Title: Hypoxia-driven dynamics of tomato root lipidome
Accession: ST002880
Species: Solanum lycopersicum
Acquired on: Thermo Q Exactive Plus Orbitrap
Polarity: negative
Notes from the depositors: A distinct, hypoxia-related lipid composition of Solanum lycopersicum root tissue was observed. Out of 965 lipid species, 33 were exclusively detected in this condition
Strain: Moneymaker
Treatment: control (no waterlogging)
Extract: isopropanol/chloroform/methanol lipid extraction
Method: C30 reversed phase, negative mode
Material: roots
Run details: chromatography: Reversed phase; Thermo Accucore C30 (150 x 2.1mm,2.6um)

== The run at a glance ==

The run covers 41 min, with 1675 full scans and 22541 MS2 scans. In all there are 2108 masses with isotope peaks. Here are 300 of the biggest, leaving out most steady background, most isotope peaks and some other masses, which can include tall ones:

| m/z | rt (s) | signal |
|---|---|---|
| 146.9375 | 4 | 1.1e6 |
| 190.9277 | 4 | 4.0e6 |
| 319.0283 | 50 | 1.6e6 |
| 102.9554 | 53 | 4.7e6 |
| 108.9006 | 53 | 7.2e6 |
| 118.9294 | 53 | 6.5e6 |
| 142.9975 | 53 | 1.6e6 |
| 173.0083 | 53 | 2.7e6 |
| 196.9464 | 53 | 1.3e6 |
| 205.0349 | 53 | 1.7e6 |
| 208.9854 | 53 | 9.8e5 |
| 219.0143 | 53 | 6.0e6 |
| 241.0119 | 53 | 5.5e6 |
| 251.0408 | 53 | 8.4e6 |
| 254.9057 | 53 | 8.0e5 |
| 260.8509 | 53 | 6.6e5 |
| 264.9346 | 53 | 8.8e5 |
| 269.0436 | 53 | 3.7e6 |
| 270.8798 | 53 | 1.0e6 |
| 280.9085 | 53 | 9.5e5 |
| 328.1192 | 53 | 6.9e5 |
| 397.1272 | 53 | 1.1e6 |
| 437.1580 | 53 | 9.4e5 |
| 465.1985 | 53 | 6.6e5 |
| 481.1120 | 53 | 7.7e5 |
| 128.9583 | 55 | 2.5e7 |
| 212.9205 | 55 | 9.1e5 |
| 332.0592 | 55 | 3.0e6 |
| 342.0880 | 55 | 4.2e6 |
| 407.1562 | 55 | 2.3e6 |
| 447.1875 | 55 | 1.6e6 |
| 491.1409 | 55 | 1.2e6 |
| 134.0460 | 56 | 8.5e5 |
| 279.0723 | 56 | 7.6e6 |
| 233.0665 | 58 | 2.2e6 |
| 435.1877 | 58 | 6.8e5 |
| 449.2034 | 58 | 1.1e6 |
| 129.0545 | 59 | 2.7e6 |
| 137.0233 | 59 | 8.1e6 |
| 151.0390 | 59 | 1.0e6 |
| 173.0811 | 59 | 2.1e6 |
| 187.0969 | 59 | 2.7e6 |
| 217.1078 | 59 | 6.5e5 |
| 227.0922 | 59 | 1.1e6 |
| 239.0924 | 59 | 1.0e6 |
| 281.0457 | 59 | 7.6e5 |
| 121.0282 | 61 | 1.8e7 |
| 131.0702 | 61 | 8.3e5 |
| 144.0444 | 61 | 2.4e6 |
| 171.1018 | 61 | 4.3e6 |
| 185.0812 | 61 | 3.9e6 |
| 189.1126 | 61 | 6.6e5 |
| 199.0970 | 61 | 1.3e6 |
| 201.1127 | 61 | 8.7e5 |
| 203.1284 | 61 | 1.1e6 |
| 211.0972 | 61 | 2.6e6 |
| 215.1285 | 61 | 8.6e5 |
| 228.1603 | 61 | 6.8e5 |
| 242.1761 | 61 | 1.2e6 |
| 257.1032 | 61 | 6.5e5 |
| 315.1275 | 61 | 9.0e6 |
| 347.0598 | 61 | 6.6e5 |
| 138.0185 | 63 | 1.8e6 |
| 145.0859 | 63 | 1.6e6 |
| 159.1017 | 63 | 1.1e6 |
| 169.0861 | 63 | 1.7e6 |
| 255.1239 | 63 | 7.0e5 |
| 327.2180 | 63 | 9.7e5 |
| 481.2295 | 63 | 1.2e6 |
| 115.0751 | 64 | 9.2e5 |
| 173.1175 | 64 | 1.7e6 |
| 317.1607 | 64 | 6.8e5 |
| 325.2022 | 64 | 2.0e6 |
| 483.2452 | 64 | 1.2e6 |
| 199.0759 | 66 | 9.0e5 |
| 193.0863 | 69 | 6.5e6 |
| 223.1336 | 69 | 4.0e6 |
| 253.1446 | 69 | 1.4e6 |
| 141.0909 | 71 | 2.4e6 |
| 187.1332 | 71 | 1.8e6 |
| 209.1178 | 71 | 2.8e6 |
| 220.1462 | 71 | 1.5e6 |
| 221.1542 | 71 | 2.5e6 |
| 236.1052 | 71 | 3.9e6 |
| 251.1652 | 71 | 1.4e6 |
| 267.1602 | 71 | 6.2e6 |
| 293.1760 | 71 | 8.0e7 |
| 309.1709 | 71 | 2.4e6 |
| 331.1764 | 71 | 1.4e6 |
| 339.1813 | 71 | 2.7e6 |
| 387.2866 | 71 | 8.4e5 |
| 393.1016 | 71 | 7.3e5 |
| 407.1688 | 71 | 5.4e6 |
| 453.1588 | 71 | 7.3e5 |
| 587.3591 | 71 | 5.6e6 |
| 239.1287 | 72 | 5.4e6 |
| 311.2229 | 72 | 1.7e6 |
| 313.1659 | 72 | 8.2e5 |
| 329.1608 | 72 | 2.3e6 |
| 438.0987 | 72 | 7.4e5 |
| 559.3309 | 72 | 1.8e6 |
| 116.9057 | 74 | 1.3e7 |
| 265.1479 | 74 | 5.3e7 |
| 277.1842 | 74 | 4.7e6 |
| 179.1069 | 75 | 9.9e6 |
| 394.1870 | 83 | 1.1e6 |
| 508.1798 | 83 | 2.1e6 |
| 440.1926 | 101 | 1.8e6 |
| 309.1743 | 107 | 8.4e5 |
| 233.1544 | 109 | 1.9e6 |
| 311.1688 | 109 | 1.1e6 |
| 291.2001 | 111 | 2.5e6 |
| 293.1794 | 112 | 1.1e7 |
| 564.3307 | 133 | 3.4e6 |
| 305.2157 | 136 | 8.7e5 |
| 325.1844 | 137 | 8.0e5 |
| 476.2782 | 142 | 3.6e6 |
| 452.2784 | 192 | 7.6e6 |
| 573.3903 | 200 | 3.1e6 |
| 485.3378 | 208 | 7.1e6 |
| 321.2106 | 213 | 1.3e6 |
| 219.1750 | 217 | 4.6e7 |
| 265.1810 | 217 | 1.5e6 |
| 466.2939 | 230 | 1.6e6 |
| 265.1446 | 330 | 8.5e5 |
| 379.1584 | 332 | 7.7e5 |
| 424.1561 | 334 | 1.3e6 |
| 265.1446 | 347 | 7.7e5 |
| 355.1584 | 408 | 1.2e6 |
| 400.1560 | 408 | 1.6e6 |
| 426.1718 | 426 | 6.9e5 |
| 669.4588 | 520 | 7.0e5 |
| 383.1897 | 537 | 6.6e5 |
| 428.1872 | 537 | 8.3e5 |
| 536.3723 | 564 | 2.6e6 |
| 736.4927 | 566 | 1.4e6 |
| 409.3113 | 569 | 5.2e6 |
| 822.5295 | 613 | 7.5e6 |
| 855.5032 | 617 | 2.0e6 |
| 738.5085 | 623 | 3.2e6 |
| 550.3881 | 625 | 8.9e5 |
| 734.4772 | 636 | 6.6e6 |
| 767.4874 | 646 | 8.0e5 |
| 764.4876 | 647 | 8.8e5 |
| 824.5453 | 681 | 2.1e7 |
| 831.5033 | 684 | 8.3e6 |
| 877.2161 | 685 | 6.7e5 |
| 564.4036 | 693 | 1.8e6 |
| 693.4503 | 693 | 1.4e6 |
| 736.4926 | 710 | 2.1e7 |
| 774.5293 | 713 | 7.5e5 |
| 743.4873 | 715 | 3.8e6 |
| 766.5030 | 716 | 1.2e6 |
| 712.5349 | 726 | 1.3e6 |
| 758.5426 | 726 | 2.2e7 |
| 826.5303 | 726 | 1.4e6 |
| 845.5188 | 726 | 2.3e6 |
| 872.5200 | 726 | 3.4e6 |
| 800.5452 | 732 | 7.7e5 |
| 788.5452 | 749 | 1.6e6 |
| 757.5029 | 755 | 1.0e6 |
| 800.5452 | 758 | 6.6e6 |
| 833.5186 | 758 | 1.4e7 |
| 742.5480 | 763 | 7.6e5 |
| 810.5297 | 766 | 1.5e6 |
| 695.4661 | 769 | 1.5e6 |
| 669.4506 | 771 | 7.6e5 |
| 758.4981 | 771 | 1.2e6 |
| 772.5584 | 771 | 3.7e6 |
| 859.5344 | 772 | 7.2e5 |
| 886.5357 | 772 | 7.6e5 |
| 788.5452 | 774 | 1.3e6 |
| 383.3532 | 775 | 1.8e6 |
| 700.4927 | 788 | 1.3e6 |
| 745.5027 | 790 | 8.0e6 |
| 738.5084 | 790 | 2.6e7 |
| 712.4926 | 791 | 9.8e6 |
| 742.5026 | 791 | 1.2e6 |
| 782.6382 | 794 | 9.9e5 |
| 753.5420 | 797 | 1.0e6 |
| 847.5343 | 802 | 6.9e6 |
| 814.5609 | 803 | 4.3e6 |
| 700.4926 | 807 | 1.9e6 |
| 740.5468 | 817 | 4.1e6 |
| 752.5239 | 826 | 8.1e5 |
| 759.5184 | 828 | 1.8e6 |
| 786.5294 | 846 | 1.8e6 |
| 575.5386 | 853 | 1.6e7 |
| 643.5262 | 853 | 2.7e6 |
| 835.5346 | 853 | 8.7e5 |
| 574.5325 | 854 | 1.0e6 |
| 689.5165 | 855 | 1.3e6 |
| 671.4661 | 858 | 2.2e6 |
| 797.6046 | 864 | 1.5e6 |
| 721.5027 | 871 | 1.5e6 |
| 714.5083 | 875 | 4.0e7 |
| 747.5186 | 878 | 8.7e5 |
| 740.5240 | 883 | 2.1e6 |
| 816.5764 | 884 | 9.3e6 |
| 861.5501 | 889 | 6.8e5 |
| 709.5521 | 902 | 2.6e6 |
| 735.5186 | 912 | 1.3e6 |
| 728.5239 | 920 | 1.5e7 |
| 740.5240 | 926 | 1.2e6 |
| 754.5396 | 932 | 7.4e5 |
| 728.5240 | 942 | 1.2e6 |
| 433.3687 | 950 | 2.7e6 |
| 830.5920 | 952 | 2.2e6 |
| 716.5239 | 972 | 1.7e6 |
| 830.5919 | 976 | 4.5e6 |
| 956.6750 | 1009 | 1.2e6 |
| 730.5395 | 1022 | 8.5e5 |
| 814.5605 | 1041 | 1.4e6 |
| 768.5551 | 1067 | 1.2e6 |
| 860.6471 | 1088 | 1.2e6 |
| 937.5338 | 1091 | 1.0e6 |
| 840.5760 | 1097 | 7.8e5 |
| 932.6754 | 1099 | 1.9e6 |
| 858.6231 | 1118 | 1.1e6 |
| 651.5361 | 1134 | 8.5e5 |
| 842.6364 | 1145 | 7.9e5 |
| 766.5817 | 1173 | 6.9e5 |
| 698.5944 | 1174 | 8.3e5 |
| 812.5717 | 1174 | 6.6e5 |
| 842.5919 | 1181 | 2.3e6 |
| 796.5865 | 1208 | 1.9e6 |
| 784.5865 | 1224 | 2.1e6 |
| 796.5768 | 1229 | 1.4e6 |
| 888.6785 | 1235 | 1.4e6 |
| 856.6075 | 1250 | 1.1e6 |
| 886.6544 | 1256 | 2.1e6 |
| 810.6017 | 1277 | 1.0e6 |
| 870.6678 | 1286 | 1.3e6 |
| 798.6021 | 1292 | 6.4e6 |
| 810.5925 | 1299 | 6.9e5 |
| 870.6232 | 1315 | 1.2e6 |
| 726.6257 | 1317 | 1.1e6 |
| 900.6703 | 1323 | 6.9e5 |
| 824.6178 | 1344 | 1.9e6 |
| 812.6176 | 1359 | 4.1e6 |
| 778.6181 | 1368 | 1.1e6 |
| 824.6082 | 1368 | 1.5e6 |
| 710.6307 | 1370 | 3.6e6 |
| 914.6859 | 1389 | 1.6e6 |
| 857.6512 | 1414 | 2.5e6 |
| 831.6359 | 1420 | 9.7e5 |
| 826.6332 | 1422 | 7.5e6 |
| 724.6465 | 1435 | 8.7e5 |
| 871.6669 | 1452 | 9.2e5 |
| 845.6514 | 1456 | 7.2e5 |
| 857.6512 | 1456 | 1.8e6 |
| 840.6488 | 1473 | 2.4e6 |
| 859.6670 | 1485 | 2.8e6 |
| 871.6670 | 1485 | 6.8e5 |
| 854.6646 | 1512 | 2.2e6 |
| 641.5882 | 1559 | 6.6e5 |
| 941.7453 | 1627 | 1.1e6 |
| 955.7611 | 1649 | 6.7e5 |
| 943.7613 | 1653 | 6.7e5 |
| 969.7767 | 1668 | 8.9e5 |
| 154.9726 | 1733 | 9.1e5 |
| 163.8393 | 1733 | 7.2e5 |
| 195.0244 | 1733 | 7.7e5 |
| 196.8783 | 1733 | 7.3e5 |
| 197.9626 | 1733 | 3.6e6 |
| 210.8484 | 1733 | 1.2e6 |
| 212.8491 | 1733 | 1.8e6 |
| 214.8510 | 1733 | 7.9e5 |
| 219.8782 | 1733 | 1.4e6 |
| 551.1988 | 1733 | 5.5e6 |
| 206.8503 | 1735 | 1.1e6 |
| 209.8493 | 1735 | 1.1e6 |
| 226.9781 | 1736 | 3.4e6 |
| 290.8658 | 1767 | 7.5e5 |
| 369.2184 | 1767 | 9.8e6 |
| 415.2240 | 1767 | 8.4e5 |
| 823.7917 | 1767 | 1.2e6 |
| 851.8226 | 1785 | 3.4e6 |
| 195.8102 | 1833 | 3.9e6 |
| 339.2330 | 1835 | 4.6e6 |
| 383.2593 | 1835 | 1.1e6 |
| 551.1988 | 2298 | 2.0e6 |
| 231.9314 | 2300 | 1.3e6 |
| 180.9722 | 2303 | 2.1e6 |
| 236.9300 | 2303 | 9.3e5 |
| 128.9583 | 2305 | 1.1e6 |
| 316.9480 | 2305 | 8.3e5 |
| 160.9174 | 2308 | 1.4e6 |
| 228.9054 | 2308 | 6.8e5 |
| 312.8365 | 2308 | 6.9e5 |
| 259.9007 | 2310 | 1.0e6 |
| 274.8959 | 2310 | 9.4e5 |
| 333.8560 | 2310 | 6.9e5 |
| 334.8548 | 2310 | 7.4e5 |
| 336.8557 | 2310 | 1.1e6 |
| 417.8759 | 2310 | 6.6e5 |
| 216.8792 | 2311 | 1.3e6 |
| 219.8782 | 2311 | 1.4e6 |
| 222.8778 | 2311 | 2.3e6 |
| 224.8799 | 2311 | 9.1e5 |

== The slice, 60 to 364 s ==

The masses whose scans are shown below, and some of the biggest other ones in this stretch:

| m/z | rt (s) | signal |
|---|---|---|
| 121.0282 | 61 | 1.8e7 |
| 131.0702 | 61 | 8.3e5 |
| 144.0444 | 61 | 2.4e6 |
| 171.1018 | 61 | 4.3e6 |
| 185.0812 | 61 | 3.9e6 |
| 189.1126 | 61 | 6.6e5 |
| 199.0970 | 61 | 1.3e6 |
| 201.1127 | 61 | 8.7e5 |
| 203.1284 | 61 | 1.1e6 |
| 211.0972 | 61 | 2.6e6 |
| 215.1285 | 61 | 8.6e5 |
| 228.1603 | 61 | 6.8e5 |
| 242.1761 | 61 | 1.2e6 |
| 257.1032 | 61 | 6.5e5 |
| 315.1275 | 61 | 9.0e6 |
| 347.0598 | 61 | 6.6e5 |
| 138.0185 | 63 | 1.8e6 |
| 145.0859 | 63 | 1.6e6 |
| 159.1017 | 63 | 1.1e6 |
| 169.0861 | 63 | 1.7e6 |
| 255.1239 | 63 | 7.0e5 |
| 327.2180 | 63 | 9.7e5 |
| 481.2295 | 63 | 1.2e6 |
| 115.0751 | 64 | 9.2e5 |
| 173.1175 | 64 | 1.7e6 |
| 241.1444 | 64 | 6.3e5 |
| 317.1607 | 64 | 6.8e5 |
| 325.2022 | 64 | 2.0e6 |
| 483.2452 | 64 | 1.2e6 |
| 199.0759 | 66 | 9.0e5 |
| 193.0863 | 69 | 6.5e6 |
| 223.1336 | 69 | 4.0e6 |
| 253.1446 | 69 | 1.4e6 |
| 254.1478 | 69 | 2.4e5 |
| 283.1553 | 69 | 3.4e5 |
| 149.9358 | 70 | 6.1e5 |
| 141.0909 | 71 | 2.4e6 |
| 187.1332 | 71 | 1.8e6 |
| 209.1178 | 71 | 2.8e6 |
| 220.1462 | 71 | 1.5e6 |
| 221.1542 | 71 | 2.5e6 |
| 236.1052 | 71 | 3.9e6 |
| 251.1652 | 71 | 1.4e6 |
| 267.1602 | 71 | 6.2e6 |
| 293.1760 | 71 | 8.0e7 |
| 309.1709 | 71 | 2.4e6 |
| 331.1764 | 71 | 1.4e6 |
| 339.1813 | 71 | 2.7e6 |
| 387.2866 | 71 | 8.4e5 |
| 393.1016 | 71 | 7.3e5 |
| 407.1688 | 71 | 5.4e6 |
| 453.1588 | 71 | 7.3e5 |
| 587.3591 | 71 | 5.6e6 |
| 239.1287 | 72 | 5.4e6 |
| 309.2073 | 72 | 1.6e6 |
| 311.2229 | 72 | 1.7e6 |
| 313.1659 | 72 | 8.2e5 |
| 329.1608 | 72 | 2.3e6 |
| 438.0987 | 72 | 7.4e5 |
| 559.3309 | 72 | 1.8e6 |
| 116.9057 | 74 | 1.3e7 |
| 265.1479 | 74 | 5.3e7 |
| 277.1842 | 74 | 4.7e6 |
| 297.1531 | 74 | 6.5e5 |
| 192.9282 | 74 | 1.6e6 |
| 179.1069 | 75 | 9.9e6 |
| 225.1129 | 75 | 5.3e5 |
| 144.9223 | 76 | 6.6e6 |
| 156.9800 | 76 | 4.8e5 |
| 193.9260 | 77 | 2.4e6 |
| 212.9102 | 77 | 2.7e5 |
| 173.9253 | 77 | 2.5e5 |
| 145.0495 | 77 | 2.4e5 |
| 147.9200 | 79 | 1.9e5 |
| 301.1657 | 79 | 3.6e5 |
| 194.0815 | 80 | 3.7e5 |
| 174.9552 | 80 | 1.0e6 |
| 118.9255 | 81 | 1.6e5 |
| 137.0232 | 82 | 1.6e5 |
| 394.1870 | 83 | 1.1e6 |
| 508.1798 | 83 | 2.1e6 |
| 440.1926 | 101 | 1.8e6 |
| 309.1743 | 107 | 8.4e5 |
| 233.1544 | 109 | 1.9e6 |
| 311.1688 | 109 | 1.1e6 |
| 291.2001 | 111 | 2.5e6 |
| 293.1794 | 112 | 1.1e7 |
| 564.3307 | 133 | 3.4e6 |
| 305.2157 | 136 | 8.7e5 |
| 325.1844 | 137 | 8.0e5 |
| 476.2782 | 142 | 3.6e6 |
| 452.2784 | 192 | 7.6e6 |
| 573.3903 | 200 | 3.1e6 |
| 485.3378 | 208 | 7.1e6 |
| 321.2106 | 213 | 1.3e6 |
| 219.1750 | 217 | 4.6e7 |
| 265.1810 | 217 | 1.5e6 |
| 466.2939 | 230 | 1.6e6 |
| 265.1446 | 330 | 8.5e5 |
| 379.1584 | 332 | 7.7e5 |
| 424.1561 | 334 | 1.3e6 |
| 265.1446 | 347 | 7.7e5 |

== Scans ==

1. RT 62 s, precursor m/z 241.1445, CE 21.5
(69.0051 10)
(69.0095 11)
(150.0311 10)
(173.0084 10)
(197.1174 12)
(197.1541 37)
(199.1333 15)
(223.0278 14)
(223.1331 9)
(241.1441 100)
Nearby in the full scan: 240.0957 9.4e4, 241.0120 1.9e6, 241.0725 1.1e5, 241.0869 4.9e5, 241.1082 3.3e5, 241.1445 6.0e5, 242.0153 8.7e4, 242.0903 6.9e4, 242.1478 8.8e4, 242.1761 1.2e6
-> Tentative composition C13H21O4-. The spectrum may be mixed.

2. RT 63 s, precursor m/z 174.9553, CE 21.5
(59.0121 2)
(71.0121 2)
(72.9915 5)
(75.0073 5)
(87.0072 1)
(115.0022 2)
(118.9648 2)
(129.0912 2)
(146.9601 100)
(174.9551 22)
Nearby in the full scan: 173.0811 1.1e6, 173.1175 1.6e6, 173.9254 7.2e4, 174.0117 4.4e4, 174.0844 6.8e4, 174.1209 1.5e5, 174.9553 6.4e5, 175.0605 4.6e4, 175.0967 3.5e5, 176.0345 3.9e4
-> Likely inorganic or metal-containing ion. A better scan would help confirm this. (p = 0.78)

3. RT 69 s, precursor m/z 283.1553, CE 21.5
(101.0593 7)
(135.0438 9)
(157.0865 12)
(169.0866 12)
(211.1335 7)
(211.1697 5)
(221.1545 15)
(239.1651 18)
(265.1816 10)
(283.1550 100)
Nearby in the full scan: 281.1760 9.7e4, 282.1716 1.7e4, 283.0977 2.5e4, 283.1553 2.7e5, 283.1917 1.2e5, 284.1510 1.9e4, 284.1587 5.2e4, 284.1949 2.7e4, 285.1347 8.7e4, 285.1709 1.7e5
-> Composition C15H23O5-; not identified further. (p = 0.99).
Fragment ions: 157.0865 = C8H13O3- | 169.0866 = C9H13O3- | 211.1335 = C12H19O3- (C3H4O2 lost) | 211.1697 = C13H23O2- (C2O3 lost) | 221.1545 = C14H21O2- (CH2O3 lost) | 239.1651 = C14H23O3- (CO2 lost) | 283.1550 = C15H23O5- precursor

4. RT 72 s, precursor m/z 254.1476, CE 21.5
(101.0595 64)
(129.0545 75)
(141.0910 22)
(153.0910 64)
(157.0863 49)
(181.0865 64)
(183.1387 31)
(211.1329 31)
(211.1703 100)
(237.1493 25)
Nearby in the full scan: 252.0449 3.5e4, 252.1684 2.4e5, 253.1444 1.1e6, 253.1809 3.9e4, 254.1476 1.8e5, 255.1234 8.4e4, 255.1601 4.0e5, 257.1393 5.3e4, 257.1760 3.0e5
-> Tentative composition C14H21O4-. What was isolated is the M+1 isotope of that ion.

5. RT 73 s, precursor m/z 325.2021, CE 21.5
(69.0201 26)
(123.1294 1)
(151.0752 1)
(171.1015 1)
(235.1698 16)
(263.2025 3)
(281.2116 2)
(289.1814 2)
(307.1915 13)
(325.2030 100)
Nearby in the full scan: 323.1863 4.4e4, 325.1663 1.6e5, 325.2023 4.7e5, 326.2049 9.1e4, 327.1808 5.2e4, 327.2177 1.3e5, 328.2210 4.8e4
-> Tentative composition C18H29O5-. (p = 0.88).
Fragment ions: 235.1698 = C15H23O2- (C3H6O3 lost) | 263.2025 = C17H27O2- (CH2O3 lost) | 281.2116 = C17H29O3- (CO2 lost) | 289.1814 = C18H25O3- (2 H2O lost) | 307.1915 = C18H27O4- (H2O lost) | 325.2030 = C18H29O5- precursor

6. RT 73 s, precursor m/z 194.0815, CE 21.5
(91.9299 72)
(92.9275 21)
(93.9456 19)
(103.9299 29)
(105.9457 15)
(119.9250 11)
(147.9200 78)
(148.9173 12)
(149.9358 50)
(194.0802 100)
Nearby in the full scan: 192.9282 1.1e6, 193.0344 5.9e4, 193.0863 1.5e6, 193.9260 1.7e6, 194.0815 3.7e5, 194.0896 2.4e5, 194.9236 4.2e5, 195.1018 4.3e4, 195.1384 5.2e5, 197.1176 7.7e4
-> Likely inorganic or metal-containing ion. (p = 0.80) The spectrum may be mixed.

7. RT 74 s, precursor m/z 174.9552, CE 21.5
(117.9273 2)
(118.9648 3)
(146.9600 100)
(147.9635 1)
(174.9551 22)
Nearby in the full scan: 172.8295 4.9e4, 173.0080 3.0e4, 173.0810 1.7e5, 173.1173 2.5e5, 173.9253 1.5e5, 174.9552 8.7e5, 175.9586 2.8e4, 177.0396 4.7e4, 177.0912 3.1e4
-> Probably not a sample metabolite as such: calcium adduct ion, CaC3H3O6-. (p = 0.89)

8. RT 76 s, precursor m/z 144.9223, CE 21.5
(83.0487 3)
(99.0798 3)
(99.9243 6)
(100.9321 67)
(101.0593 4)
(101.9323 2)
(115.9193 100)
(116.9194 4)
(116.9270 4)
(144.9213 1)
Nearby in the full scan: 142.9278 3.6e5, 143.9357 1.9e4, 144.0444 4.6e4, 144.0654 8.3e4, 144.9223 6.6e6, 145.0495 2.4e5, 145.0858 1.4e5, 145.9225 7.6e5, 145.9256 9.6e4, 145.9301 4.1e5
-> Likely inorganic or metal-containing ion. (p = 0.80)

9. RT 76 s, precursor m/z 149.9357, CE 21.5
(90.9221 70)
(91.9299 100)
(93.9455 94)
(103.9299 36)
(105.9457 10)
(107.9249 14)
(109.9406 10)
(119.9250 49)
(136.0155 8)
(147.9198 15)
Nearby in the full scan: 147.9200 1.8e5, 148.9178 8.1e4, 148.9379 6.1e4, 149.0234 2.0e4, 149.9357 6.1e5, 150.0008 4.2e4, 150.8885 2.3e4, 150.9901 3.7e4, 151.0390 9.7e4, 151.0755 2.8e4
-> Likely inorganic or metal-containing ion. (p = 0.80)

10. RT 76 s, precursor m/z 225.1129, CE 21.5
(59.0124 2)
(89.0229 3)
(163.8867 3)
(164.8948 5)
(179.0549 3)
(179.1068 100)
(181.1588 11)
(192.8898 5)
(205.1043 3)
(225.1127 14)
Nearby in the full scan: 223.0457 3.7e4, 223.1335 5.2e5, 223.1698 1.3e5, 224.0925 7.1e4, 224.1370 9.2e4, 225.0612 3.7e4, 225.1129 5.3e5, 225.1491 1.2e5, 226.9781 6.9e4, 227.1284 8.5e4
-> Tentative composition C12H17O4-. A better scan would help confirm this. (p = 0.82).
Fragment ions: 179.1068 = C11H15O2- (CH2O2 lost) | 225.1127 = C12H17O4- precursor

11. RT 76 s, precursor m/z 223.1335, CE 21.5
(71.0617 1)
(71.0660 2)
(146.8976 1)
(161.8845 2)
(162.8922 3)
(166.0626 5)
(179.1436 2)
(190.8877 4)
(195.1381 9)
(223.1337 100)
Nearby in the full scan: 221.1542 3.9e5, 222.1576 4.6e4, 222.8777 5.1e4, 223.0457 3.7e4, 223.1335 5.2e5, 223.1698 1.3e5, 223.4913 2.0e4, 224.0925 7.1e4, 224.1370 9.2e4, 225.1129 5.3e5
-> C13H19O3-; most likely C13H20O3 as [M-H]-. No structure assigned. A better scan would help confirm this. (p = 0.92).
Fragment ions: 166.0626 = C9H10O3-• | 179.1436 = C12H19O- (CO2 lost) | 195.1381 = C12H19O2- (CO lost) | 223.1337 = C13H19O3- precursor

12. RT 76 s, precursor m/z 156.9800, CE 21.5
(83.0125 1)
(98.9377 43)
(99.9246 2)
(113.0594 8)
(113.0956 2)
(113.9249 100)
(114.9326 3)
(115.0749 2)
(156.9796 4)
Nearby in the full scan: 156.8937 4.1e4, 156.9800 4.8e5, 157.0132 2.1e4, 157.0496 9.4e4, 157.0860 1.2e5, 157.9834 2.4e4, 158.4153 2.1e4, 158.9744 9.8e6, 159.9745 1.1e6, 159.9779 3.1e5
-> Likely inorganic or metal-containing ion. (p = 0.80)

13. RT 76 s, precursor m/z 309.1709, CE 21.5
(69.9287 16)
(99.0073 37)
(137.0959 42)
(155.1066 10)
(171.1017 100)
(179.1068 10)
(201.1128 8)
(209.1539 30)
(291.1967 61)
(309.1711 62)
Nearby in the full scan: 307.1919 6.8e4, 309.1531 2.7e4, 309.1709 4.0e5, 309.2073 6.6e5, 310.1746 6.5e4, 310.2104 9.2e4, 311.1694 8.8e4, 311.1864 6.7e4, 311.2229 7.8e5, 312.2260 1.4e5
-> Composition C17H25O5-; not identified further. A better scan would help confirm this. The spectrum may be mixed.

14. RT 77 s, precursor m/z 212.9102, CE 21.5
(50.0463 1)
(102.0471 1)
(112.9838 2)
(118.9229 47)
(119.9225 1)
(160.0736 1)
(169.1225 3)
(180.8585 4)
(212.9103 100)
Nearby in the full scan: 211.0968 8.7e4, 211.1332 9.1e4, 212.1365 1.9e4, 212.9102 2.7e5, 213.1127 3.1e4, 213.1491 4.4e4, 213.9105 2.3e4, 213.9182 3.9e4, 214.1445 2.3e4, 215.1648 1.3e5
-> Likely inorganic or metal-containing ion. (p = 0.80)

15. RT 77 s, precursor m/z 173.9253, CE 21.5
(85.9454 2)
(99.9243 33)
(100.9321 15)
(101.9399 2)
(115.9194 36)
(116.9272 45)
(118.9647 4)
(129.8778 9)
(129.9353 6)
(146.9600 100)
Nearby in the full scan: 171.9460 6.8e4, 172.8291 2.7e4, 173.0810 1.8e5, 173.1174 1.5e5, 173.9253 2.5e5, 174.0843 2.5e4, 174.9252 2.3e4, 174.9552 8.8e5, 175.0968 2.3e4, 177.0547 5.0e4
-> Likely inorganic or metal-containing ion. (p = 0.80)

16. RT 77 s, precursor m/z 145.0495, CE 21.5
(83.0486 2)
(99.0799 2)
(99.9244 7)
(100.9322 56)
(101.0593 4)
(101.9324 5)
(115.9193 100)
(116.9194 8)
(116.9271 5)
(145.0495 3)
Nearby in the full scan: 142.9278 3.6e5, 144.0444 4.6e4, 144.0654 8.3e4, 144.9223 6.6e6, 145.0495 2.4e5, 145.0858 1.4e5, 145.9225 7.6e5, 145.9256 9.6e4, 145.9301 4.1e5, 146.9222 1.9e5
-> Likely inorganic or metal-containing ion. (p = 0.80) The spectrum may be mixed.

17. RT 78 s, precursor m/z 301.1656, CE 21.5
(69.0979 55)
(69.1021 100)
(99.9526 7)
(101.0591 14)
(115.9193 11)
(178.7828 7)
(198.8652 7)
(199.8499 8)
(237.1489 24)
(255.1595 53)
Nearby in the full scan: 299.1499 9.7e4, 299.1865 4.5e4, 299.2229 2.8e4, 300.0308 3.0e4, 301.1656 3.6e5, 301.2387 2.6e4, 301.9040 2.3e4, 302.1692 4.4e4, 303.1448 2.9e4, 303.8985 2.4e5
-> Tentative composition C15H25O6-. Some main peaks are unassigned, so the spectrum may be mixed.

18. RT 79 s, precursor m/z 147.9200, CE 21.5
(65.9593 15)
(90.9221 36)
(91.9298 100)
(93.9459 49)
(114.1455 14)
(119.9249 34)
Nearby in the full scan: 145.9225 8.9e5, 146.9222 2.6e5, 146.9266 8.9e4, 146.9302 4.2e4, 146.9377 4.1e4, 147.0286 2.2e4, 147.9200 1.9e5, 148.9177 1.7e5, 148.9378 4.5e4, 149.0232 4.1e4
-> Likely inorganic or metal-containing ion. (p = 0.80)

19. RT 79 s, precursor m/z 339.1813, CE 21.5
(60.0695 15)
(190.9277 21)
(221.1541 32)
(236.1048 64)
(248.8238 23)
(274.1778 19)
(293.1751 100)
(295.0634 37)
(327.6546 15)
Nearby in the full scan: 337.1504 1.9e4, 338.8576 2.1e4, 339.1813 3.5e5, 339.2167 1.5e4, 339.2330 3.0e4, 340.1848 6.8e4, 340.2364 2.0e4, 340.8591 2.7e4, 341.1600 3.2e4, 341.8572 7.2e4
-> Composition C18H27O6-; not identified further. (p = 1.00).
Fragment ions: 221.1541 = C14H21O2- | 236.1048 = C13H16O4-• | 293.1751 = C17H25O4- (CH2O2 lost)

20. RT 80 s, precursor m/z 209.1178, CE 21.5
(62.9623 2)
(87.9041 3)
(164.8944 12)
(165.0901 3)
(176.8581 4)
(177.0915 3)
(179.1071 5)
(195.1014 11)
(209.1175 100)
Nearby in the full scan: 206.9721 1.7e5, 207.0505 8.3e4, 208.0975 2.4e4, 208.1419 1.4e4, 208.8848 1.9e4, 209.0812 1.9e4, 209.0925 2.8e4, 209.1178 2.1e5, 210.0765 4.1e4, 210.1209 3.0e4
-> Tentative composition C12H17O3-. A better scan would help confirm this.

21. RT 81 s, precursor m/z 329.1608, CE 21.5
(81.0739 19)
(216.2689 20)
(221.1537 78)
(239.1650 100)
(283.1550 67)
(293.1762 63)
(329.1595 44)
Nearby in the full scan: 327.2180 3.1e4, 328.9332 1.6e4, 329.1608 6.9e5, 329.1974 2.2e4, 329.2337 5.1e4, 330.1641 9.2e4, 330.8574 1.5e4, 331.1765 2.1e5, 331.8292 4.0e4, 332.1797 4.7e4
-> Composition C16H25O7-; not identified further. (p = 1.00).
Fragment ions: 221.1537 = C14H21O2- | 239.1650 = C14H23O3- (C2H2O4 lost) | 283.1550 = C15H23O5- (CH2O2 lost) | 329.1595 = C16H25O7- precursor

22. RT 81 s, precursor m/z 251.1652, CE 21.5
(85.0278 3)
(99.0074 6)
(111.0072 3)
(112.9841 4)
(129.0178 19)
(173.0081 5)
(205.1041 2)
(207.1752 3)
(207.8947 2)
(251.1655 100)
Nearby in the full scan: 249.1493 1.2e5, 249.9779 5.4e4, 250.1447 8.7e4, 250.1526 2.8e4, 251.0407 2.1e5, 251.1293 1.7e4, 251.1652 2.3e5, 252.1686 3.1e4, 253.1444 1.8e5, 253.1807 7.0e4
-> Tentative composition C15H23O3-. The spectrum may be mixed.

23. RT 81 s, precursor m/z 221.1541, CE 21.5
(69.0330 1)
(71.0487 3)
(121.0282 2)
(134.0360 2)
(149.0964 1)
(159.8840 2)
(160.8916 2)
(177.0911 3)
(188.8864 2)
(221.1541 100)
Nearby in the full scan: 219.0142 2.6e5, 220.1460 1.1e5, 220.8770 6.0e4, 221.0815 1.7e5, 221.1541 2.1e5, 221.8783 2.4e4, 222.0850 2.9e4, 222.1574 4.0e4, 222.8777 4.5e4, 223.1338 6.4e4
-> Elutes with scan 19, whose fragments include this mass, so it may be a piece broken off in the ion source. From this scan alone: Tentative composition C14H21O2-. May be an in-source fragment. The spectrum may be mixed.

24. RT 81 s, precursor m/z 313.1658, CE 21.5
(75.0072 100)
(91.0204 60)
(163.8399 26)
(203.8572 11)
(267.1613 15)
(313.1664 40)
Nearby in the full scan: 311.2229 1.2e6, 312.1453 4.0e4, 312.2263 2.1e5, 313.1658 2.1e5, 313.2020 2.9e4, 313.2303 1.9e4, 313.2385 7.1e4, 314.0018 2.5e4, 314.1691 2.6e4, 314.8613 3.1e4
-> Tentative composition C16H25O6-.

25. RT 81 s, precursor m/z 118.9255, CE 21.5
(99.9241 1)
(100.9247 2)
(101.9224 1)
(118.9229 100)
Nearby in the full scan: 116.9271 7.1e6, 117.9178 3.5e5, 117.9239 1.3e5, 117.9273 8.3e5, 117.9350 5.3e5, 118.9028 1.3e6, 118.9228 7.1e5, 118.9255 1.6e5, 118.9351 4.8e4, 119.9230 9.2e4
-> Likely inorganic or metal-containing ion. (p = 0.80) The spectrum may be mixed.

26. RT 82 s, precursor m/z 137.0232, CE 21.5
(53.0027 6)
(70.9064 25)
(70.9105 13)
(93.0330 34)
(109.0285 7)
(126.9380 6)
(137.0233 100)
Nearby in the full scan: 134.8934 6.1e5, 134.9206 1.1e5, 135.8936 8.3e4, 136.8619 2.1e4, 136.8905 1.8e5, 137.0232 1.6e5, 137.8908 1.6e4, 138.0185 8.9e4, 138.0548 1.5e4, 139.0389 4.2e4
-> Neutral losses: CO2 to 93.0330. The spectrum may be mixed.

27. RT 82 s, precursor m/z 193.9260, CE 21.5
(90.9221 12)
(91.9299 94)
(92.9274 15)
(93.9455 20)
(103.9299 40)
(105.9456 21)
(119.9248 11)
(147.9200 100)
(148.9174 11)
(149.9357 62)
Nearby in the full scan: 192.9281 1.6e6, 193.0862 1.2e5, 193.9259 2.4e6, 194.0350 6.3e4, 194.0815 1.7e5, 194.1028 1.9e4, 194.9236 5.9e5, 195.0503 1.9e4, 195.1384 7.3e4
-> Likely inorganic or metal-containing ion. (p = 0.80)

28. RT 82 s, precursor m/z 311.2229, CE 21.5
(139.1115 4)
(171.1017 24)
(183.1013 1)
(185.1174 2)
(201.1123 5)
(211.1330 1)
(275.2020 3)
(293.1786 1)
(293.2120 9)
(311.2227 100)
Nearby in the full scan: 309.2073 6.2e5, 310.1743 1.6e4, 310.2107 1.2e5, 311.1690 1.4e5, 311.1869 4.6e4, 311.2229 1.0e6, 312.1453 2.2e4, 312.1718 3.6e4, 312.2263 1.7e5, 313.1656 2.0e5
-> C18H31O4-; most likely C18H32O4 as [M-H]-. No structure assigned. (p = 0.99).
Fragment ions: 171.1017 = C9H15O3- | 185.1174 = C10H17O3- | 201.1123 = C10H17O4- | 275.2020 = C18H27O2- (2 H2O lost) | 293.2120 = C18H29O3- (H2O lost) | 311.2227 = C18H31O4- precursor
Ranked candidates for C18H32O4 [M-H]-: CCCCCC1OC1CC1OC1CCCCCCCC(=O)O 0.18 | not listed 0.82

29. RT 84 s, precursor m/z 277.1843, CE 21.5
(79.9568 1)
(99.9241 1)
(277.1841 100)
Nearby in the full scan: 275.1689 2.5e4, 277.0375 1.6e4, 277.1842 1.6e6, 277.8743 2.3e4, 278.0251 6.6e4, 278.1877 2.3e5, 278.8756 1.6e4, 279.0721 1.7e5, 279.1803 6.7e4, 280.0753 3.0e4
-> Tentative composition C14H29O3S-. A better scan would help confirm this. (p = 0.70).
Ranked candidates for C14H30O3S [M-H]-: tetradecane-1-sulfonic acid, CCCCCCCCCCCCCCS(=O)(=O)O 0.22 | not listed 0.78

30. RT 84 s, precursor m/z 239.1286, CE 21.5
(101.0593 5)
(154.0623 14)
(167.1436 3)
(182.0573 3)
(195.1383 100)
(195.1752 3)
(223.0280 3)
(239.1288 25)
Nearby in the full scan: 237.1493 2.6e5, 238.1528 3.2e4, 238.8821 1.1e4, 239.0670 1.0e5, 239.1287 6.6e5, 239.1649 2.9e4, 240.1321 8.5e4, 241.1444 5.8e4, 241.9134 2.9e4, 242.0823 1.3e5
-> C13H19O4-; most likely C13H20O4 as [M-H]-. No structure assigned. (p = 0.98).
Fragment ions: 195.1383 = C12H19O2- (CO2 lost) | 239.1288 = C13H19O4- precursor
Ranked candidates for C13H20O4 [M-H]-: CC(C)CC(=O)C1=C(O)C(CC(C)C)OC1=O 0.07 | CC(C)(C)C(=O)C1(O)OC(=O)C=C1C(C)(C)C (in silico) 0.07 | not listed 0.86

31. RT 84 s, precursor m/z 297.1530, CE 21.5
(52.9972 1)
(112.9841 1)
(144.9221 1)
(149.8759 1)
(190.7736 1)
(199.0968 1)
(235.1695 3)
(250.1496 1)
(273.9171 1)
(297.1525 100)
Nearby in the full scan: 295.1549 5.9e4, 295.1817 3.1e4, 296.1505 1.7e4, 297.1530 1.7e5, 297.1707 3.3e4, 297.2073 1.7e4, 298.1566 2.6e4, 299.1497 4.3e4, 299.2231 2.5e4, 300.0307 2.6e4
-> Tentative composition C16H25O3S-. A better scan would help confirm this.

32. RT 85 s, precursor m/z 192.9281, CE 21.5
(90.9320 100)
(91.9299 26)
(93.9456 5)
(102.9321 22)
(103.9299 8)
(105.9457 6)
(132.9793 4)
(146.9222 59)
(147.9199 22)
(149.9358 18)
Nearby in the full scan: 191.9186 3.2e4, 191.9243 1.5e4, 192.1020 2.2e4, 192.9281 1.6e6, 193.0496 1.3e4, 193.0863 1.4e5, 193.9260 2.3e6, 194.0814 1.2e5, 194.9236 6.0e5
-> Likely inorganic or metal-containing ion. (p = 0.80)

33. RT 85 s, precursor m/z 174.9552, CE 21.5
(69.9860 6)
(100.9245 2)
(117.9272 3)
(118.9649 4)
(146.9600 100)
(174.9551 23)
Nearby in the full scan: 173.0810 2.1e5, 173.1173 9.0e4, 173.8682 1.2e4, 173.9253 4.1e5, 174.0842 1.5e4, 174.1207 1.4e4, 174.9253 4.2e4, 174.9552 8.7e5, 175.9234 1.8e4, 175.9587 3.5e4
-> Likely inorganic or metal-containing ion. (p = 0.80)

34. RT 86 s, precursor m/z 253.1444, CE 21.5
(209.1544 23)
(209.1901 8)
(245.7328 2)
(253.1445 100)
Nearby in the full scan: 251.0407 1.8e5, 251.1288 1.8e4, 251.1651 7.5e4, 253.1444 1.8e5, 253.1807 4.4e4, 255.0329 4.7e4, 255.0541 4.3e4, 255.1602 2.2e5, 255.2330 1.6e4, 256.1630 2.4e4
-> Composition C14H21O4-; not identified further. (p = 0.92).
Fragment ions: 209.1544 = C13H21O2- (CO2 lost) | 253.1445 = C14H21O4- precursor

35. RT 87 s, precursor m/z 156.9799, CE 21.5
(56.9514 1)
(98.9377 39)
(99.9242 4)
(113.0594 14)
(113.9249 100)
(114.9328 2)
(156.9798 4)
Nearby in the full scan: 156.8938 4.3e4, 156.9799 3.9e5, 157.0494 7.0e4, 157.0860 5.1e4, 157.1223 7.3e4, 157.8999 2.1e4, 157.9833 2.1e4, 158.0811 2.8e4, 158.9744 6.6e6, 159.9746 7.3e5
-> Likely inorganic or metal-containing ion. (p = 0.80)

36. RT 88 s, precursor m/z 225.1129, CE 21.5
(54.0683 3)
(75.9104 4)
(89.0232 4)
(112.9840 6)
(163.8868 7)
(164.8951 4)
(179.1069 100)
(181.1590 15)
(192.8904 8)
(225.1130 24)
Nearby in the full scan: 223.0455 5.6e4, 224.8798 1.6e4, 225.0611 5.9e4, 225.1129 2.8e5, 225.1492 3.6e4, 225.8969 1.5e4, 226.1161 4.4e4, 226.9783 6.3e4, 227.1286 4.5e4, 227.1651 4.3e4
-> Tentative composition C12H17O4-. A better scan would help confirm this. (p = 0.83).
Fragment ions: 179.1069 = C11H15O2- (CH2O2 lost) | 225.1130 = C12H17O4- precursor

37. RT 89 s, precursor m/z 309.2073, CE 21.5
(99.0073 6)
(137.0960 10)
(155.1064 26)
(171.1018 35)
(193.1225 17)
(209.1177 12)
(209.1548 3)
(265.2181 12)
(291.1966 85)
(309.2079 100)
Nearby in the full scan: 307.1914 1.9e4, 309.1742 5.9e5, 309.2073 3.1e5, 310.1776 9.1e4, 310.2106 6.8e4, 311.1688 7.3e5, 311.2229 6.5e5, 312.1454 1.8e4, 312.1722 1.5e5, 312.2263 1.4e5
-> C18H29O4-; most likely C18H30O4 as [M-H]-. No structure assigned. (p = 0.99). Likely class: Fatty Acyls.
Fragment ions: 171.1018 = C9H15O3- | 193.1225 = C12H17O2- | 209.1177 = C12H17O3- | 209.1548 = C13H21O2- | 265.2181 = C17H29O2- (CO2 lost) | 291.1966 = C18H27O3- (H2O lost) | 309.2079 = C18H29O4- precursor

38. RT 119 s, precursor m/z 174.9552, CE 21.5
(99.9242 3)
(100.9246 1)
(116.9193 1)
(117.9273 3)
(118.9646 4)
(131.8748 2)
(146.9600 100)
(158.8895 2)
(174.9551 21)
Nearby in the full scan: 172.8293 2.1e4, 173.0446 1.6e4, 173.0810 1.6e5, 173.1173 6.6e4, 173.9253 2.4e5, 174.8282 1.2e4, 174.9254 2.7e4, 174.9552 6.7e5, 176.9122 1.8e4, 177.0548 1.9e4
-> Likely inorganic or metal-containing ion. (p = 0.80)

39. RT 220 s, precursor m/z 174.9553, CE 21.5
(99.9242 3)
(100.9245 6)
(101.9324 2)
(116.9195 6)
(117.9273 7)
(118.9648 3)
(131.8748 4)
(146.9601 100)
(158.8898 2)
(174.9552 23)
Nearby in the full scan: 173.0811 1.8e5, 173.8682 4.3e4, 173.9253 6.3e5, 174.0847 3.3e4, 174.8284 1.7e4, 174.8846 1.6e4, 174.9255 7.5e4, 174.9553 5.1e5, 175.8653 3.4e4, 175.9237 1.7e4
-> Likely inorganic or metal-containing ion. (p = 0.80)

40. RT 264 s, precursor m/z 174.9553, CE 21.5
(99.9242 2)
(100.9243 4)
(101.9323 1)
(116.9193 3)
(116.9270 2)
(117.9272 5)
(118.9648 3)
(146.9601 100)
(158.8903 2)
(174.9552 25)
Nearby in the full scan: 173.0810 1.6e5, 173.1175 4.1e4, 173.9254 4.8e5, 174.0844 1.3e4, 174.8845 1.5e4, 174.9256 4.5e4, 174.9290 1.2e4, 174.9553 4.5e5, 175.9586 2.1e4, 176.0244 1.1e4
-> Likely inorganic or metal-containing ion. (p = 0.80)

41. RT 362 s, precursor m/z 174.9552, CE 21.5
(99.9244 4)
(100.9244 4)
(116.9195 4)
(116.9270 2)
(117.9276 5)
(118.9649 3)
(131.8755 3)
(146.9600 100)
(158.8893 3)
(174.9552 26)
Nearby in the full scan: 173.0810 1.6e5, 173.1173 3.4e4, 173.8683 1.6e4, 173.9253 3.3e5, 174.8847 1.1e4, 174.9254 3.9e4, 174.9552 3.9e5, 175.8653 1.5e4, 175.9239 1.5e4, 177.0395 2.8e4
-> Likely inorganic or metal-containing ion. (p = 0.80)

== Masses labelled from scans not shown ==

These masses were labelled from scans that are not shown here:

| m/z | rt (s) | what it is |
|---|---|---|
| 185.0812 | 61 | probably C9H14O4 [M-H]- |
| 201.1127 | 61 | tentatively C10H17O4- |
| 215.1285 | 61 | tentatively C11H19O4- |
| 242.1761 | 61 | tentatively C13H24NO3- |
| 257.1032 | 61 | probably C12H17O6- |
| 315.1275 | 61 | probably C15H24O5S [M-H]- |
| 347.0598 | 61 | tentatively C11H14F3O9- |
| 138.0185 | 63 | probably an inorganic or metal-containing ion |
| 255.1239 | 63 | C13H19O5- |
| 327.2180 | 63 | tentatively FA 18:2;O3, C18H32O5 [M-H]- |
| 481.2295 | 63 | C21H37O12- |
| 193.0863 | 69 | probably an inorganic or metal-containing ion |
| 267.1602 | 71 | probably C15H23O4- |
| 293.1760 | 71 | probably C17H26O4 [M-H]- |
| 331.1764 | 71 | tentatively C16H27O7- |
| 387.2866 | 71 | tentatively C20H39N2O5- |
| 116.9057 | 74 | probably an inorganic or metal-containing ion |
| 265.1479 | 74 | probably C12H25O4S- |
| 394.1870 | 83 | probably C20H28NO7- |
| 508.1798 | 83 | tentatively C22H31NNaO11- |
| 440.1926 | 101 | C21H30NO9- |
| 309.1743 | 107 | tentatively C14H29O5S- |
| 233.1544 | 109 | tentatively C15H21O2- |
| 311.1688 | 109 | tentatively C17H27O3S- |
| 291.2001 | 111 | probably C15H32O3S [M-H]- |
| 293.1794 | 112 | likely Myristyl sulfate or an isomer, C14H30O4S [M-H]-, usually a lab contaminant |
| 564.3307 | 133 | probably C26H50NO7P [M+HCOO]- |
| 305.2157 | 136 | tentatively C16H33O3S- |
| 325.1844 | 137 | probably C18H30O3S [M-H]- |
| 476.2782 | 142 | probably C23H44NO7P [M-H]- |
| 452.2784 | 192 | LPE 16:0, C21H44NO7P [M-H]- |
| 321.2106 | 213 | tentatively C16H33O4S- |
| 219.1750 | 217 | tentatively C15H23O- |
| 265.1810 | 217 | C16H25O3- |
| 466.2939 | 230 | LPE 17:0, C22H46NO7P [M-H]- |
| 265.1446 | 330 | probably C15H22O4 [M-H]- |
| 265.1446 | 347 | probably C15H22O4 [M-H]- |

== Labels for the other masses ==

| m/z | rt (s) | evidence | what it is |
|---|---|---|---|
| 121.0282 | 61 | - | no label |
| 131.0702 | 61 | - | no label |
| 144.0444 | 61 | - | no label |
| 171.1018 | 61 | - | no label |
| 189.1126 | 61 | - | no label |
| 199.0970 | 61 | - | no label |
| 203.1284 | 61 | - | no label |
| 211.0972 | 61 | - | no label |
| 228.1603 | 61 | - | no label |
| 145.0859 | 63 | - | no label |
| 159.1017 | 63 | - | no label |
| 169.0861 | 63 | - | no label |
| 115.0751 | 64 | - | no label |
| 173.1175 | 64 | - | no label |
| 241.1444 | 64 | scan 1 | tentatively C13H21O4- (the spectrum may be mixed) |
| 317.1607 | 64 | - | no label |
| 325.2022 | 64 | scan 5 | tentatively C18H29O5- |
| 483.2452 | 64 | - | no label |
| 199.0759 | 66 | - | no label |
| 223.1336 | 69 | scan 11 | probably C13H20O3 [M-H]- |
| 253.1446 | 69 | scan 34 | C14H21O4- |
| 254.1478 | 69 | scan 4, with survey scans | probably an isotope peak of 253.1446 |
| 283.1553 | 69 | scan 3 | C15H23O5- |
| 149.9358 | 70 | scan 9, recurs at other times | probably an inorganic or metal-containing ion (perhaps background, or a peak's tail) |
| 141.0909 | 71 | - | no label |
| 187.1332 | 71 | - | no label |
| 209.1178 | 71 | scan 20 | tentatively C12H17O3- |
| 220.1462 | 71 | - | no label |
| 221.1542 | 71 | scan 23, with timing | C14H21O2-, probably an in-source fragment of the molecule that gives 329.1608 (C16H25O7-) |
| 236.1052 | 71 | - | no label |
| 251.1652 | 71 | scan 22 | tentatively C15H23O3- (the spectrum may be mixed) |
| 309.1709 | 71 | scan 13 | probably C17H25O5- (the spectrum may be mixed) |
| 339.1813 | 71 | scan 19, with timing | probably [M+HCOO]- of the molecule that gives 293.1760 (C17H26O4) |
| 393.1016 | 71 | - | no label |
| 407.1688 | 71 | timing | probably [M+CF3COO]- of the molecule that gives 293.1760 (C17H26O4) |
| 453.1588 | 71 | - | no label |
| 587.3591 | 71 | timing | probably [2M-H]- of the molecule that gives 293.1760 (C17H26O4) |
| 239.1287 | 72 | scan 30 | probably C13H20O4 [M-H]- |
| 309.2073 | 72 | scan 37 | probably C18H30O4 [M-H]- |
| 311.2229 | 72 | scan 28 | probably C18H32O4 [M-H]- |
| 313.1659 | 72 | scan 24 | tentatively C16H25O6- |
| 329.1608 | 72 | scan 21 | C16H25O7- |
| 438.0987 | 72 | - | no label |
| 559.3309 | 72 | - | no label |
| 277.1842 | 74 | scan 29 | tentatively C14H29O3S- |
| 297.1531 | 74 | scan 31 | tentatively C16H25O3S- |
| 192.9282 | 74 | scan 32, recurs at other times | probably an inorganic or metal-containing ion (perhaps background, or a peak's tail) |
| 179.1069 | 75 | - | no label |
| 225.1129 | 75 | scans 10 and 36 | tentatively C12H17O4- |
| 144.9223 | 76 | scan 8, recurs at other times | probably an inorganic or metal-containing ion (perhaps background, or a peak's tail) |
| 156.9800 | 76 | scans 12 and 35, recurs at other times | probably an inorganic or metal-containing ion (perhaps background, or a peak's tail) |
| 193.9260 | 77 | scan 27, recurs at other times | probably an inorganic or metal-containing ion (perhaps background, or a peak's tail) |
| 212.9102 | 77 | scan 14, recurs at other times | probably an inorganic or metal-containing ion (perhaps background, or a peak's tail) |
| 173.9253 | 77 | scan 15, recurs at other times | probably an inorganic or metal-containing ion (perhaps background, or a peak's tail) |
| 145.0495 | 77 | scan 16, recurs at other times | probably an inorganic or metal-containing ion (perhaps background, or a peak's tail) |
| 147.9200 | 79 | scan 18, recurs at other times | probably an inorganic or metal-containing ion (perhaps background, or a peak's tail) |
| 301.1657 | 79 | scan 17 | tentatively C15H25O6- (the spectrum may be mixed) |
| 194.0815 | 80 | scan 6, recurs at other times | probably an inorganic or metal-containing ion (perhaps background, or a peak's tail) |
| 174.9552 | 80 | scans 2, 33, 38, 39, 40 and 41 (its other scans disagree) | probably an inorganic or metal-containing ion |
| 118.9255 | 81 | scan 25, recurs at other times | probably an inorganic or metal-containing ion (perhaps background, or a peak's tail) |
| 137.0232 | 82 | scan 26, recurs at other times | no label (perhaps background, or a peak's tail) |
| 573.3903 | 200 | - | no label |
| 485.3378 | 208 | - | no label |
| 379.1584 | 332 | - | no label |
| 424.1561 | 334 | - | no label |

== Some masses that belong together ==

- At 71 s, 4 masses probably come from one molecule, C17H26O4: 293.1760 [M-H]-, 339.1813 [M+HCOO]-, 407.1688 [M+CF3COO]- and 587.3591 [2M-H]-.